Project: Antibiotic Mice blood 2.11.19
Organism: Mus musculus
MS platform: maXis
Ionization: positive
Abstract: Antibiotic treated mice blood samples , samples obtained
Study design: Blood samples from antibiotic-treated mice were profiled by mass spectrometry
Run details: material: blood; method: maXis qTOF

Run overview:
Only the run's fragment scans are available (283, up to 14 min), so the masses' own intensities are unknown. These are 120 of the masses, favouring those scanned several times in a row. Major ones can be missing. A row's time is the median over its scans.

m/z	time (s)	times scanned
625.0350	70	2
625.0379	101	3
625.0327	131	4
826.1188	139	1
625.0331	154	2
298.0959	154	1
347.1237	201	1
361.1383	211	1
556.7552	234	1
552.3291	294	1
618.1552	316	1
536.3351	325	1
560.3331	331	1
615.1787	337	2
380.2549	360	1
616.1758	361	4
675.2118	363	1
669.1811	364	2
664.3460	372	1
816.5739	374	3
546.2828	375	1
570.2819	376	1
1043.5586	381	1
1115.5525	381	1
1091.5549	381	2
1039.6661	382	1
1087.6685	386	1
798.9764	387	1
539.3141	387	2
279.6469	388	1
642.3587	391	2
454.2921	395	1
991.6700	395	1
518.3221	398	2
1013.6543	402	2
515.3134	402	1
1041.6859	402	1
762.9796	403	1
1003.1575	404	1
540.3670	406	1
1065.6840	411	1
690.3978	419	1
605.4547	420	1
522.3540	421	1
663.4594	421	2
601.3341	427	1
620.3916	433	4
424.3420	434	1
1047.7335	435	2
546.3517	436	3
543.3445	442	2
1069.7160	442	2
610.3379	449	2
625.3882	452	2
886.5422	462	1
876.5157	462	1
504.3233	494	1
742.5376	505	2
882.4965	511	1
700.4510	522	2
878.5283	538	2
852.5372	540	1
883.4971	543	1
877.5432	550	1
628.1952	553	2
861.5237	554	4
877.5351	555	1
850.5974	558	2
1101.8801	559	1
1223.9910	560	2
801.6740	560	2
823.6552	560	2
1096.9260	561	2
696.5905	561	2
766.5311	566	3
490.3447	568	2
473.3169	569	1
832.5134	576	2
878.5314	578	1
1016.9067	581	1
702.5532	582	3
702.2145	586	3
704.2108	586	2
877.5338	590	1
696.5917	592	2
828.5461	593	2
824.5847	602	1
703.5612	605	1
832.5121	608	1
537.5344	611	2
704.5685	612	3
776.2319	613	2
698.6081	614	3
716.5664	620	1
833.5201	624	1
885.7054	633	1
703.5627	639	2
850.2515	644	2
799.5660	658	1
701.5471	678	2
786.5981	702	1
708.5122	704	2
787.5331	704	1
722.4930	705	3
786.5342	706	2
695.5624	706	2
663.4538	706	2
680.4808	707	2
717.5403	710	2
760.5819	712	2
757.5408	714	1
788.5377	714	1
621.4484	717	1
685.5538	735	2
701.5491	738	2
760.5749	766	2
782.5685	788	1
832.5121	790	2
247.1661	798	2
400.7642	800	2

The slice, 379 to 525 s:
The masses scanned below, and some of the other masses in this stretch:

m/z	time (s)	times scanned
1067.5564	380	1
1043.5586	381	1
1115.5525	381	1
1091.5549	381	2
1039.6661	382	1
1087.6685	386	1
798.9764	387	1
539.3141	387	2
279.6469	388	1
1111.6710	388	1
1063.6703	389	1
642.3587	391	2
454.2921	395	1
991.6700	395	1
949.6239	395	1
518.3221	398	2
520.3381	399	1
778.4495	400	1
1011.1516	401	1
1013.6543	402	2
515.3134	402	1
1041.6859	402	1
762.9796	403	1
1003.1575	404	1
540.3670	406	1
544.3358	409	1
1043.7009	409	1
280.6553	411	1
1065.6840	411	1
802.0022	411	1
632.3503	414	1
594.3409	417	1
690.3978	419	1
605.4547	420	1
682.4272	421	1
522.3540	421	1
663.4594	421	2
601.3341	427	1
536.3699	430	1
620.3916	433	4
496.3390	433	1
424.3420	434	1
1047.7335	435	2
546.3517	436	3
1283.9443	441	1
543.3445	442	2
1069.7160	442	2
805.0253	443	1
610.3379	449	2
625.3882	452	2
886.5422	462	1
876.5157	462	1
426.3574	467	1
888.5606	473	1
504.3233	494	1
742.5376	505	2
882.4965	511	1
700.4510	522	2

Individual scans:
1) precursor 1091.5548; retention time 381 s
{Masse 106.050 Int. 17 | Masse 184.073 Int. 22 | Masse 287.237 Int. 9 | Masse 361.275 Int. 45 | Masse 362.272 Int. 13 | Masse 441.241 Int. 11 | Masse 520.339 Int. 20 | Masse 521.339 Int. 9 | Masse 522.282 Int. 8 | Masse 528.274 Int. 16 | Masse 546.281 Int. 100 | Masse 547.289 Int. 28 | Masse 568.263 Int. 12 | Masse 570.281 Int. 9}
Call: Tentative composition C52H89N2O18P2+. Another ion of the same compound would help confirm this. Some main peaks are unassigned, so the spectrum may be mixed.

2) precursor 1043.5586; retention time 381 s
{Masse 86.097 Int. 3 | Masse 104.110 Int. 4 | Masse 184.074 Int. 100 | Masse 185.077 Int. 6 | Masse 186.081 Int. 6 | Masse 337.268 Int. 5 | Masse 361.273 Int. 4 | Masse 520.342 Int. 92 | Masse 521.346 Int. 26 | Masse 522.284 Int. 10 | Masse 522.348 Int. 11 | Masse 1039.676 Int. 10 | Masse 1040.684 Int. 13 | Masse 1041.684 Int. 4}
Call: Tentative composition C48H89N2O18P2+. Another ion of the same compound would help confirm this. Some main peaks are unassigned, so the spectrum may be mixed.

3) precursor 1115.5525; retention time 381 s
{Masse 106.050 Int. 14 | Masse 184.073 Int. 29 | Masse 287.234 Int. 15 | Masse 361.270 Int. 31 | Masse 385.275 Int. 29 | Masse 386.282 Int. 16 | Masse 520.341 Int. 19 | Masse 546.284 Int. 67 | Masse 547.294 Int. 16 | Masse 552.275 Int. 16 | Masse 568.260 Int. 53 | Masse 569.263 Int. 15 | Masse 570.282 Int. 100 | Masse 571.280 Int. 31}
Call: By mass alone: 106.050 C3H8NO3+. Formula: undetermined. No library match.

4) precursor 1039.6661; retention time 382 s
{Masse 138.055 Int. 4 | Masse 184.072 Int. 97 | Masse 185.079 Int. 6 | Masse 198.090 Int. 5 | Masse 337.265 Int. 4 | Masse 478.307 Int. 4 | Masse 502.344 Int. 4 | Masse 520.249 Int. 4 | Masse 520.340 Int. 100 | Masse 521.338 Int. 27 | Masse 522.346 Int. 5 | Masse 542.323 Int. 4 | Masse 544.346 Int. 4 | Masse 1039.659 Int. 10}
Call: Tentative composition C52H101N2O14P2+. Some main peaks are unassigned, so the spectrum may be mixed.

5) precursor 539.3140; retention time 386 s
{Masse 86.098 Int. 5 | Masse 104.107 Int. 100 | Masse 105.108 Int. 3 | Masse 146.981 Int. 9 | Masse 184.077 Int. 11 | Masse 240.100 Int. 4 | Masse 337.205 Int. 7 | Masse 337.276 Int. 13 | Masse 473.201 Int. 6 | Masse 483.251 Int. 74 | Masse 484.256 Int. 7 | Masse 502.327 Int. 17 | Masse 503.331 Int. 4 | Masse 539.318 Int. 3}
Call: Precursor loses C4H8 to 483.251. By mass alone: 104.107 C5H14NO+. Often a marker: 104.107 (choline); isomers are possible. Formula: undetermined. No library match.

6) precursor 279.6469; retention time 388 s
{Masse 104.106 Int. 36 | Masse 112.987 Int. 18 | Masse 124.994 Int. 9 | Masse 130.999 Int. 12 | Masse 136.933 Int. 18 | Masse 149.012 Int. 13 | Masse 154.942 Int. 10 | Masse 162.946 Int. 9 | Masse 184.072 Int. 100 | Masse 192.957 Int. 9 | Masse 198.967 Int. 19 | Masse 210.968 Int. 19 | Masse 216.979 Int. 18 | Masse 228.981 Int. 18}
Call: Formula: undetermined. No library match.

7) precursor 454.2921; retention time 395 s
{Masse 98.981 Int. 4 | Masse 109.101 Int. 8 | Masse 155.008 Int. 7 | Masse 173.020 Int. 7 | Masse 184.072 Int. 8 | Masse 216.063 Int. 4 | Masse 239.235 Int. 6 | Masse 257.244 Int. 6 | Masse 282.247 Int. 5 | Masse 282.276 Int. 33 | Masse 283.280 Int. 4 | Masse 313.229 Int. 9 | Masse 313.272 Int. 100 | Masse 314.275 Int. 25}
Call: Fragments: 313.272 C19H37O3+, 282.276 C18H36NO+. The ion is C21H45NO7P+. (p = 1.00) Likely class: Glycerophospholipids.

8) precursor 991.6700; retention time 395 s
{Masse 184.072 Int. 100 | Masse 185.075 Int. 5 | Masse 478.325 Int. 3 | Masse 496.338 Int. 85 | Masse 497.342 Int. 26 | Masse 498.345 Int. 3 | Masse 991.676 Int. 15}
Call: The ion is C48H101N2O14P2+. (p = 0.98)

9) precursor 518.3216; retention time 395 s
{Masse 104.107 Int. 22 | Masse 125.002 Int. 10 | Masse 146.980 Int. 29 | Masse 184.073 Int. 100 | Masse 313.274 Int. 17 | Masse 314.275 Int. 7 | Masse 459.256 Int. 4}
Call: Assigned product ions: 313.274 C19H37O3+, 146.980 C2H5NaO4P+, 104.107 C5H14NO+. The ion is C24H50NNaO7P+. (p = 1.00) Likely class: Glycerophospholipids.

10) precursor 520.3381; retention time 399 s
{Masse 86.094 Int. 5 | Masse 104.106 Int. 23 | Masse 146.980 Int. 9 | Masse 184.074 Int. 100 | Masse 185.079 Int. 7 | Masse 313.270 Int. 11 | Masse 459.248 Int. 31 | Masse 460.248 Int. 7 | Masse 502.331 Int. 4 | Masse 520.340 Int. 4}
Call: Tentatively the lipid LPC 18:2 (C26H50NO7P, [M+H]+). (p = 0.53)

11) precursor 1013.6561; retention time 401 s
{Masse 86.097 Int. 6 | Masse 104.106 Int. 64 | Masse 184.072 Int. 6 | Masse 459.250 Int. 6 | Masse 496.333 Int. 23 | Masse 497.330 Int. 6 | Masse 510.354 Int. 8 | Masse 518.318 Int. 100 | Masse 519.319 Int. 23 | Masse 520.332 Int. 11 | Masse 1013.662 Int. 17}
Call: Assigned product ions: 104.106 C5H14NO+, 86.097 C5H12N+. The ion is C48H100N2NaO14P2+. (p = 0.99) Likely class: Glycerophospholipids.

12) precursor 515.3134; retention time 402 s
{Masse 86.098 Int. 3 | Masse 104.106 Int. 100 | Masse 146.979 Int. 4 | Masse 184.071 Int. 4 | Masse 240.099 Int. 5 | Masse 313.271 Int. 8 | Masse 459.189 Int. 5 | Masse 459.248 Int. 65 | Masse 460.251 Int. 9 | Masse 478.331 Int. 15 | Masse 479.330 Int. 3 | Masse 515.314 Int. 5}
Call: Precursor loses C4H8 to 459.248. By mass alone: 104.106 C5H14NO+. Often a marker: 104.106 (choline); isomers are possible. Formula: undetermined. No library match.

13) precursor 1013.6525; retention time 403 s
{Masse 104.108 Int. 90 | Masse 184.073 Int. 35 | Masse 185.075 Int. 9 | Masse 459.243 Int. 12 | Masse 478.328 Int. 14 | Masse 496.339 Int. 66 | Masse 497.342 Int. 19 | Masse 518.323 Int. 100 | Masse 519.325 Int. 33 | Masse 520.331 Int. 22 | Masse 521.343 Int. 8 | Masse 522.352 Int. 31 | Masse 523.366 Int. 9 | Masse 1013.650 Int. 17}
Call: The ion is C48H100N2NaO14P2+. (p = 0.96) Likely class: Glycerophospholipids.

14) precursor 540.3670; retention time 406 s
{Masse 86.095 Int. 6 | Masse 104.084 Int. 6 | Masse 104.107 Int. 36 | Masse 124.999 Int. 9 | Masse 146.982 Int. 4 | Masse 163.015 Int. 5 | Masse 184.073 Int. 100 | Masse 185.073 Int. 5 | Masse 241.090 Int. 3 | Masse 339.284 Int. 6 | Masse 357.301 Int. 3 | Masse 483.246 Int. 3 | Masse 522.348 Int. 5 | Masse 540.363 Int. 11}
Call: Peaks explained: 163.015 C5H8O4P+, 124.999 C2H6O4P+, 104.107 C5H14NO+. C26H55NO8P+; most likely C26H54NO8P as [M+H]+. No structure assigned. (p = 0.89) Likely class: Glycerophospholipids.

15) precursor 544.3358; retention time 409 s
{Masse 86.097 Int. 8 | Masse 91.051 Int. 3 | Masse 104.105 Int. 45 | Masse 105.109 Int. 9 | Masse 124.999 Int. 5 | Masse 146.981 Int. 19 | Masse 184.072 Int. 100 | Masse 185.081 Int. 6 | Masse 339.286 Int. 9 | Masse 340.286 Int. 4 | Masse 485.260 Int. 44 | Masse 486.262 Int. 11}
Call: Assigned ions: 485.260 C23H43NaO7P+, 185.081 C9H13O4+, 146.981 C2H5NaO4P+, 104.105 C5H14NO+, 86.097 C5H12N+. The ion is C26H52NNaO7P+. (p = 1.00) Likely class: Glycerophospholipids.

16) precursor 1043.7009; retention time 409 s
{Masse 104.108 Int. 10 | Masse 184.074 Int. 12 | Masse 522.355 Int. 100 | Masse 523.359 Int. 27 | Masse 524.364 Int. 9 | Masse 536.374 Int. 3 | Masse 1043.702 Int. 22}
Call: The ion is C52H105N2O14P2+. Some main peaks are unassigned, so the spectrum may be mixed.

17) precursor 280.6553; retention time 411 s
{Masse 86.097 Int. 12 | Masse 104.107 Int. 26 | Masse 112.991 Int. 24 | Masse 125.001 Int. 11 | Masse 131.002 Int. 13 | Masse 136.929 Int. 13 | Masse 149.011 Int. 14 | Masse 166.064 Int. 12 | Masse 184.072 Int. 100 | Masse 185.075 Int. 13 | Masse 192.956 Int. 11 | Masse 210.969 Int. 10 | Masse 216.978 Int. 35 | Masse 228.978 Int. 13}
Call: Formula: undetermined. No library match.

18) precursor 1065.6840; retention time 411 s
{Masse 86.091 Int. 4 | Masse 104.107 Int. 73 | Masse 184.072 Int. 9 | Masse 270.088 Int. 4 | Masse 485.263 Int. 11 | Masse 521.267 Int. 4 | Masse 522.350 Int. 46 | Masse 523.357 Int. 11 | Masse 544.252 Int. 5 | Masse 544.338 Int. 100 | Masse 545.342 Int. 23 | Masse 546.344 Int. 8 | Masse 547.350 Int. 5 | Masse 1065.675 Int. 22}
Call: The ion is C52H104N2NaO14P2+. Some main peaks are unassigned, so the spectrum may be mixed.

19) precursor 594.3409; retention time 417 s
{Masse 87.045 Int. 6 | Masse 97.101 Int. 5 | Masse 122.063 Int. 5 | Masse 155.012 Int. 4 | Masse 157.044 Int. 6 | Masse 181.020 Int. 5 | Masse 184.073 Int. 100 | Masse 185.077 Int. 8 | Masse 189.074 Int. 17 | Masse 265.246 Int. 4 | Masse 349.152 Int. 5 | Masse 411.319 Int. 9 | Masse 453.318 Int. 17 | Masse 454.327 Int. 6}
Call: Precursor loses C2H8NO4P to 453.318. By mass alone: 87.045 C4H7O2+. Formula: undetermined. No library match.

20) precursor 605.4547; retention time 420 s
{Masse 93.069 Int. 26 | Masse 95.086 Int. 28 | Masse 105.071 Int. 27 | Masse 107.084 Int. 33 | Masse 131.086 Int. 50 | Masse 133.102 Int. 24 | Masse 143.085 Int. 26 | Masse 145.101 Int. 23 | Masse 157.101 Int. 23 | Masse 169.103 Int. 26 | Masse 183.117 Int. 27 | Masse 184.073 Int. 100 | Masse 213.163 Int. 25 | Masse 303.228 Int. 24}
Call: By mass alone: 145.101 C11H13+, 143.085 C11H11+, 133.102 C10H13+, 131.086 C10H11+, 95.086 C7H11+. Formula: undetermined. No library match.

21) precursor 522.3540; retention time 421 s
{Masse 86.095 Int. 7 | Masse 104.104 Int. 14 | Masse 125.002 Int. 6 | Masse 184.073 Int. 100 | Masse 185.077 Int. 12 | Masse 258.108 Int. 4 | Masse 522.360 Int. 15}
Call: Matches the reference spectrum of LPC 18:1: C26H52NO7P, ion [M+H]+. Double-bond position and branching are not determined.

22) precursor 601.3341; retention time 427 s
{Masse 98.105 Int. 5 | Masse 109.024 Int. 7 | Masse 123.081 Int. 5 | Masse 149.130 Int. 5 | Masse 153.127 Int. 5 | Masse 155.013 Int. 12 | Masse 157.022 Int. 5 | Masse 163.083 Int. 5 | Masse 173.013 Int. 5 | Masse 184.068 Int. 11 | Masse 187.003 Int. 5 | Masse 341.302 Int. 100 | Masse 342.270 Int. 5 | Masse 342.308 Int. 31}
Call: Peaks explained: 341.302 C21H41O3+, 153.127 C10H17O+, 123.081 C8H11O+. Tentatively the lipid LPI 18:0 (C27H53O12P, [M+H]+). (p = 0.53)

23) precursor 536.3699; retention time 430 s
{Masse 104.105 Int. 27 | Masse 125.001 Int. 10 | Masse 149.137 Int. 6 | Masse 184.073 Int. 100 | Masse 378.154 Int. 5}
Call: Tentatively the lipid LPC 19:1 (C27H54NO7P, [M+H]+). (p = 0.53)

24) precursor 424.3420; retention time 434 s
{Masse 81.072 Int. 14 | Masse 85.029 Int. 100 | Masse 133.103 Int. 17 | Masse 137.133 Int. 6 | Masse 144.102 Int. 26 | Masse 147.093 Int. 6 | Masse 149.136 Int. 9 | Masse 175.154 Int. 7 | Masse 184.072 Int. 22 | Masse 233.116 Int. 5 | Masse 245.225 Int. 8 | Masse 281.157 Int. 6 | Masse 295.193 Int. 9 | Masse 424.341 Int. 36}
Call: Fragment formulas: 144.102 C7H14NO2+, 85.029 C4H5O2+. The ion is C25H46NO4+. (p = 0.98) Likely class: Fatty Acyls.

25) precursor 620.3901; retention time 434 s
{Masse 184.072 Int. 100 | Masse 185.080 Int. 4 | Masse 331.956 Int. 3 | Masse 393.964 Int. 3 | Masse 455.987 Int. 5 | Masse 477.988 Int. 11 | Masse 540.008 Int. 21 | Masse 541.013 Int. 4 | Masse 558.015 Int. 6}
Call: Tentative composition C31H59NO9P+.

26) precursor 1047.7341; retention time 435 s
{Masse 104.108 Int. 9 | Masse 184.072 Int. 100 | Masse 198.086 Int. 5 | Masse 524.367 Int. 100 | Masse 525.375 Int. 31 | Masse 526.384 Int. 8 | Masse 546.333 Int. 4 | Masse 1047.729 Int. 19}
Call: Tentative composition C52H109N2O14P2+. Some main peaks are unassigned, so the spectrum may be mixed.

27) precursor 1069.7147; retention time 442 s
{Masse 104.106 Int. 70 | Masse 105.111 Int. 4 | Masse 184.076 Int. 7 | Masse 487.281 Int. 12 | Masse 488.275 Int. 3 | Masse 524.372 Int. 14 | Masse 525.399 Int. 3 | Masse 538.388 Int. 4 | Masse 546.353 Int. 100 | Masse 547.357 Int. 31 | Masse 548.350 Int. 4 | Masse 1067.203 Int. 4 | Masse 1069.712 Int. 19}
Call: The ion is C52H108N2NaO14P2+. Some main peaks are unassigned, so the spectrum may be mixed.

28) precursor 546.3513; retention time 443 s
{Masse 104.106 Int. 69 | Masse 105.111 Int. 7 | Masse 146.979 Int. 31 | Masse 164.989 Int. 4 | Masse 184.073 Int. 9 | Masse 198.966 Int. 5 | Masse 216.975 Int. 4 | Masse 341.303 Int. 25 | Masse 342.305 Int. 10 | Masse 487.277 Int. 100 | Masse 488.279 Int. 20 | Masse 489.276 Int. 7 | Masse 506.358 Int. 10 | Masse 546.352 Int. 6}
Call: Losses: C3H9N (trimethylamine) to 487.277. Marker ions: 104.106 choline. Level 3: C26H54NO7P | [M+Na]+ | LPC 18:0 or isomer.

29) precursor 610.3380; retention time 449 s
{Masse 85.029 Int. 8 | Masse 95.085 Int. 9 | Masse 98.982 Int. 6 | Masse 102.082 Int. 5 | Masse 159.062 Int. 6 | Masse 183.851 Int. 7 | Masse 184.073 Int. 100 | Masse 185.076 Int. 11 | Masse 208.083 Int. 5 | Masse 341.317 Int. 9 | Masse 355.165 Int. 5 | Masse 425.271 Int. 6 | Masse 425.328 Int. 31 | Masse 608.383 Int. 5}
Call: Tentatively the lipid PS 22:1;O (C28H52NO11P, [M+H]+). (p = 0.77)

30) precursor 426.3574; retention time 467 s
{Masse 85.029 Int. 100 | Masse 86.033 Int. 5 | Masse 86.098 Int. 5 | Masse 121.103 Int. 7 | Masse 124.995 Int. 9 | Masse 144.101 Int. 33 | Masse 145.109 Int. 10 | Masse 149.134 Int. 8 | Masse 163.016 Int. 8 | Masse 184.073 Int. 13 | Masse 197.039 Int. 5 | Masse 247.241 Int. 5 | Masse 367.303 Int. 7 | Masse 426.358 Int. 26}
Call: Fragments: 247.241 C18H31+, 144.101 C7H14NO2+, 85.029 C4H5O2+. The ion is C25H48NO4+. (p = 0.99) Likely class: Fatty Acyls.

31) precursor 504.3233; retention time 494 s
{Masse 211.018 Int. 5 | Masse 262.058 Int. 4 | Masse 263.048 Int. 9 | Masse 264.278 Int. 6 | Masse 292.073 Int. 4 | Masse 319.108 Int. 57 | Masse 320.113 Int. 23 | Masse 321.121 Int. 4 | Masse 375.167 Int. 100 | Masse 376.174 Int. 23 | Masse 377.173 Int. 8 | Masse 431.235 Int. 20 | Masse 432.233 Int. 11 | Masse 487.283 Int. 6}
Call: Tentative composition C29H47NO4P+. A better scan would help confirm this. Some main peaks are unassigned, so the spectrum may be mixed.

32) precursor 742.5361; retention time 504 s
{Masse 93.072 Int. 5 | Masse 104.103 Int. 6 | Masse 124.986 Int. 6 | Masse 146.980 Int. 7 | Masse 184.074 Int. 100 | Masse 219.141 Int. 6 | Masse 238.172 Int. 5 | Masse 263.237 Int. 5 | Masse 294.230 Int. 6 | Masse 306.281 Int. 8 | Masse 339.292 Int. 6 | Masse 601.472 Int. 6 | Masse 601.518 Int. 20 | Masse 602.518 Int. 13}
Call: Fragments: 601.518 C39H69O4+, 601.472 C38H66O3P+, 263.237 C18H31O+. The ion is C41H77NO8P+. (p = 0.99) Likely class: Glycerophospholipids.

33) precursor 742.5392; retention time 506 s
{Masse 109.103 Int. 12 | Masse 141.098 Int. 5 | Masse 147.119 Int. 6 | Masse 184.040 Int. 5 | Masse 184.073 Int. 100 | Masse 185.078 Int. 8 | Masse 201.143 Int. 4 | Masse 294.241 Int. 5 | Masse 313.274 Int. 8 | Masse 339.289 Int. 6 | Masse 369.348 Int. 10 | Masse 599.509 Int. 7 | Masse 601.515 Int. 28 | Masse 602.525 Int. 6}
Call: The ion is C41H77NO8P+. (p = 0.99)

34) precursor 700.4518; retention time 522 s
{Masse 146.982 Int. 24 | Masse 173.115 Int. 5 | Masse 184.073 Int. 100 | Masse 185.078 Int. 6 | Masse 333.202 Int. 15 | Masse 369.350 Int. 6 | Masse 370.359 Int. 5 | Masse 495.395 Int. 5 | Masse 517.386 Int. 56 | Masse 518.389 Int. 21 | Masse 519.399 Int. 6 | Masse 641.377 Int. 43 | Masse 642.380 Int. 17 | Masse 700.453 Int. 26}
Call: Peaks explained: 641.377 C32H59NaO9P+, 146.982 C2H5NaO4P+. The ion is C35H68NNaO9P+. (p = 0.98)

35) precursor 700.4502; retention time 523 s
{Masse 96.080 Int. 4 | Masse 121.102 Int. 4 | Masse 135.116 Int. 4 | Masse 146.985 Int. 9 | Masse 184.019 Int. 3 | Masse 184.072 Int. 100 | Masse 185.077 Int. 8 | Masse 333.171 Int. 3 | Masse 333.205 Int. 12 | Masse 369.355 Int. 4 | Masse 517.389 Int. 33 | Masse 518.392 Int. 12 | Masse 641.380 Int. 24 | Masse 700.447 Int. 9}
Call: Fragment formulas: 641.380 C32H59NaO9P+, 146.985 C4H4O4P+. The ion is C35H68NNaO9P+. (p = 0.98) Likely class: Glycerophospholipids.

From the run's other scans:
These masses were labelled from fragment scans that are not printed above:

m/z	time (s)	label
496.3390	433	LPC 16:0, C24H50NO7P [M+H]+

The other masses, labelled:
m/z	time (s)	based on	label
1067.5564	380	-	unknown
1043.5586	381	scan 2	tentatively C48H89N2O18P2+ (the spectrum may be mixed)
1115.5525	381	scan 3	unknown
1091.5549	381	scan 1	tentatively C52H89N2O18P2+ (the spectrum may be mixed)
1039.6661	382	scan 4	tentatively C52H101N2O14P2+ (the spectrum may be mixed)
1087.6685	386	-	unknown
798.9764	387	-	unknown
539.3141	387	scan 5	unknown
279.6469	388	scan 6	unknown
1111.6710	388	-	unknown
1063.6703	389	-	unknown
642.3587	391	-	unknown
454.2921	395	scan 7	C21H45NO7P+
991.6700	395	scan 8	C48H101N2O14P2+
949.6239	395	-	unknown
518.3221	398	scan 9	C24H50NNaO7P+
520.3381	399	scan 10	tentatively LPC 18:2, C26H50NO7P [M+H]+
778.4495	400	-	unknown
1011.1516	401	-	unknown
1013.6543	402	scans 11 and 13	C48H100N2NaO14P2+
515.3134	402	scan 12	unknown
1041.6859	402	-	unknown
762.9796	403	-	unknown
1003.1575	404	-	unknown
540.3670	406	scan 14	probably C26H54NO8P [M+H]+
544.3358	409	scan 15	C26H52NNaO7P+
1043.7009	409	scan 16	probably C52H105N2O14P2+ (the spectrum may be mixed)
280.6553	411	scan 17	unknown
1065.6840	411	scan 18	probably C52H104N2NaO14P2+ (the spectrum may be mixed)
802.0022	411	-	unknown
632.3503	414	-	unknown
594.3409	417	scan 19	unknown
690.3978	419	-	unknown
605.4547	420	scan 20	unknown
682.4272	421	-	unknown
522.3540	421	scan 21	putatively LPC 18:1, C26H52NO7P [M+H]+
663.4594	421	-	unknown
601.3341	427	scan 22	tentatively LPI 18:0, C27H53O12P [M+H]+
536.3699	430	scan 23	tentatively LPC 19:1, C27H54NO7P [M+H]+
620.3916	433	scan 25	tentatively C31H59NO9P+
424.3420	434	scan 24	C25H46NO4+
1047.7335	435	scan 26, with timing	probably [2M+H]+ of the molecule that gives 546.3517 (tentatively LPC 18:0 or an isomer)
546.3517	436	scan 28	tentatively LPC 18:0 or an isomer, C26H54NO7P [M+Na]+
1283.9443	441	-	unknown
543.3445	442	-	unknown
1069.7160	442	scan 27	probably C52H108N2NaO14P2+ (the spectrum may be mixed)
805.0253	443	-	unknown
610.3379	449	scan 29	tentatively PS 22:1;O, C28H52NO11P [M+H]+
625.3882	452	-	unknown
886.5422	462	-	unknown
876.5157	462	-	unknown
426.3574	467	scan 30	C25H48NO4+
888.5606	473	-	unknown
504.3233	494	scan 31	tentatively C29H47NO4P+ (the spectrum may be mixed)
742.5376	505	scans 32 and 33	C41H77NO8P+
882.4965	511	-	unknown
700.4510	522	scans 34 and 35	C35H68NNaO9P+

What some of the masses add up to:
- At 436 s, 2 masses probably come from one molecule, tentatively LPC 18:0 or an isomer (C26H54NO7P): 546.3517 [M+Na]+ and 1047.7335 [2M+H]+.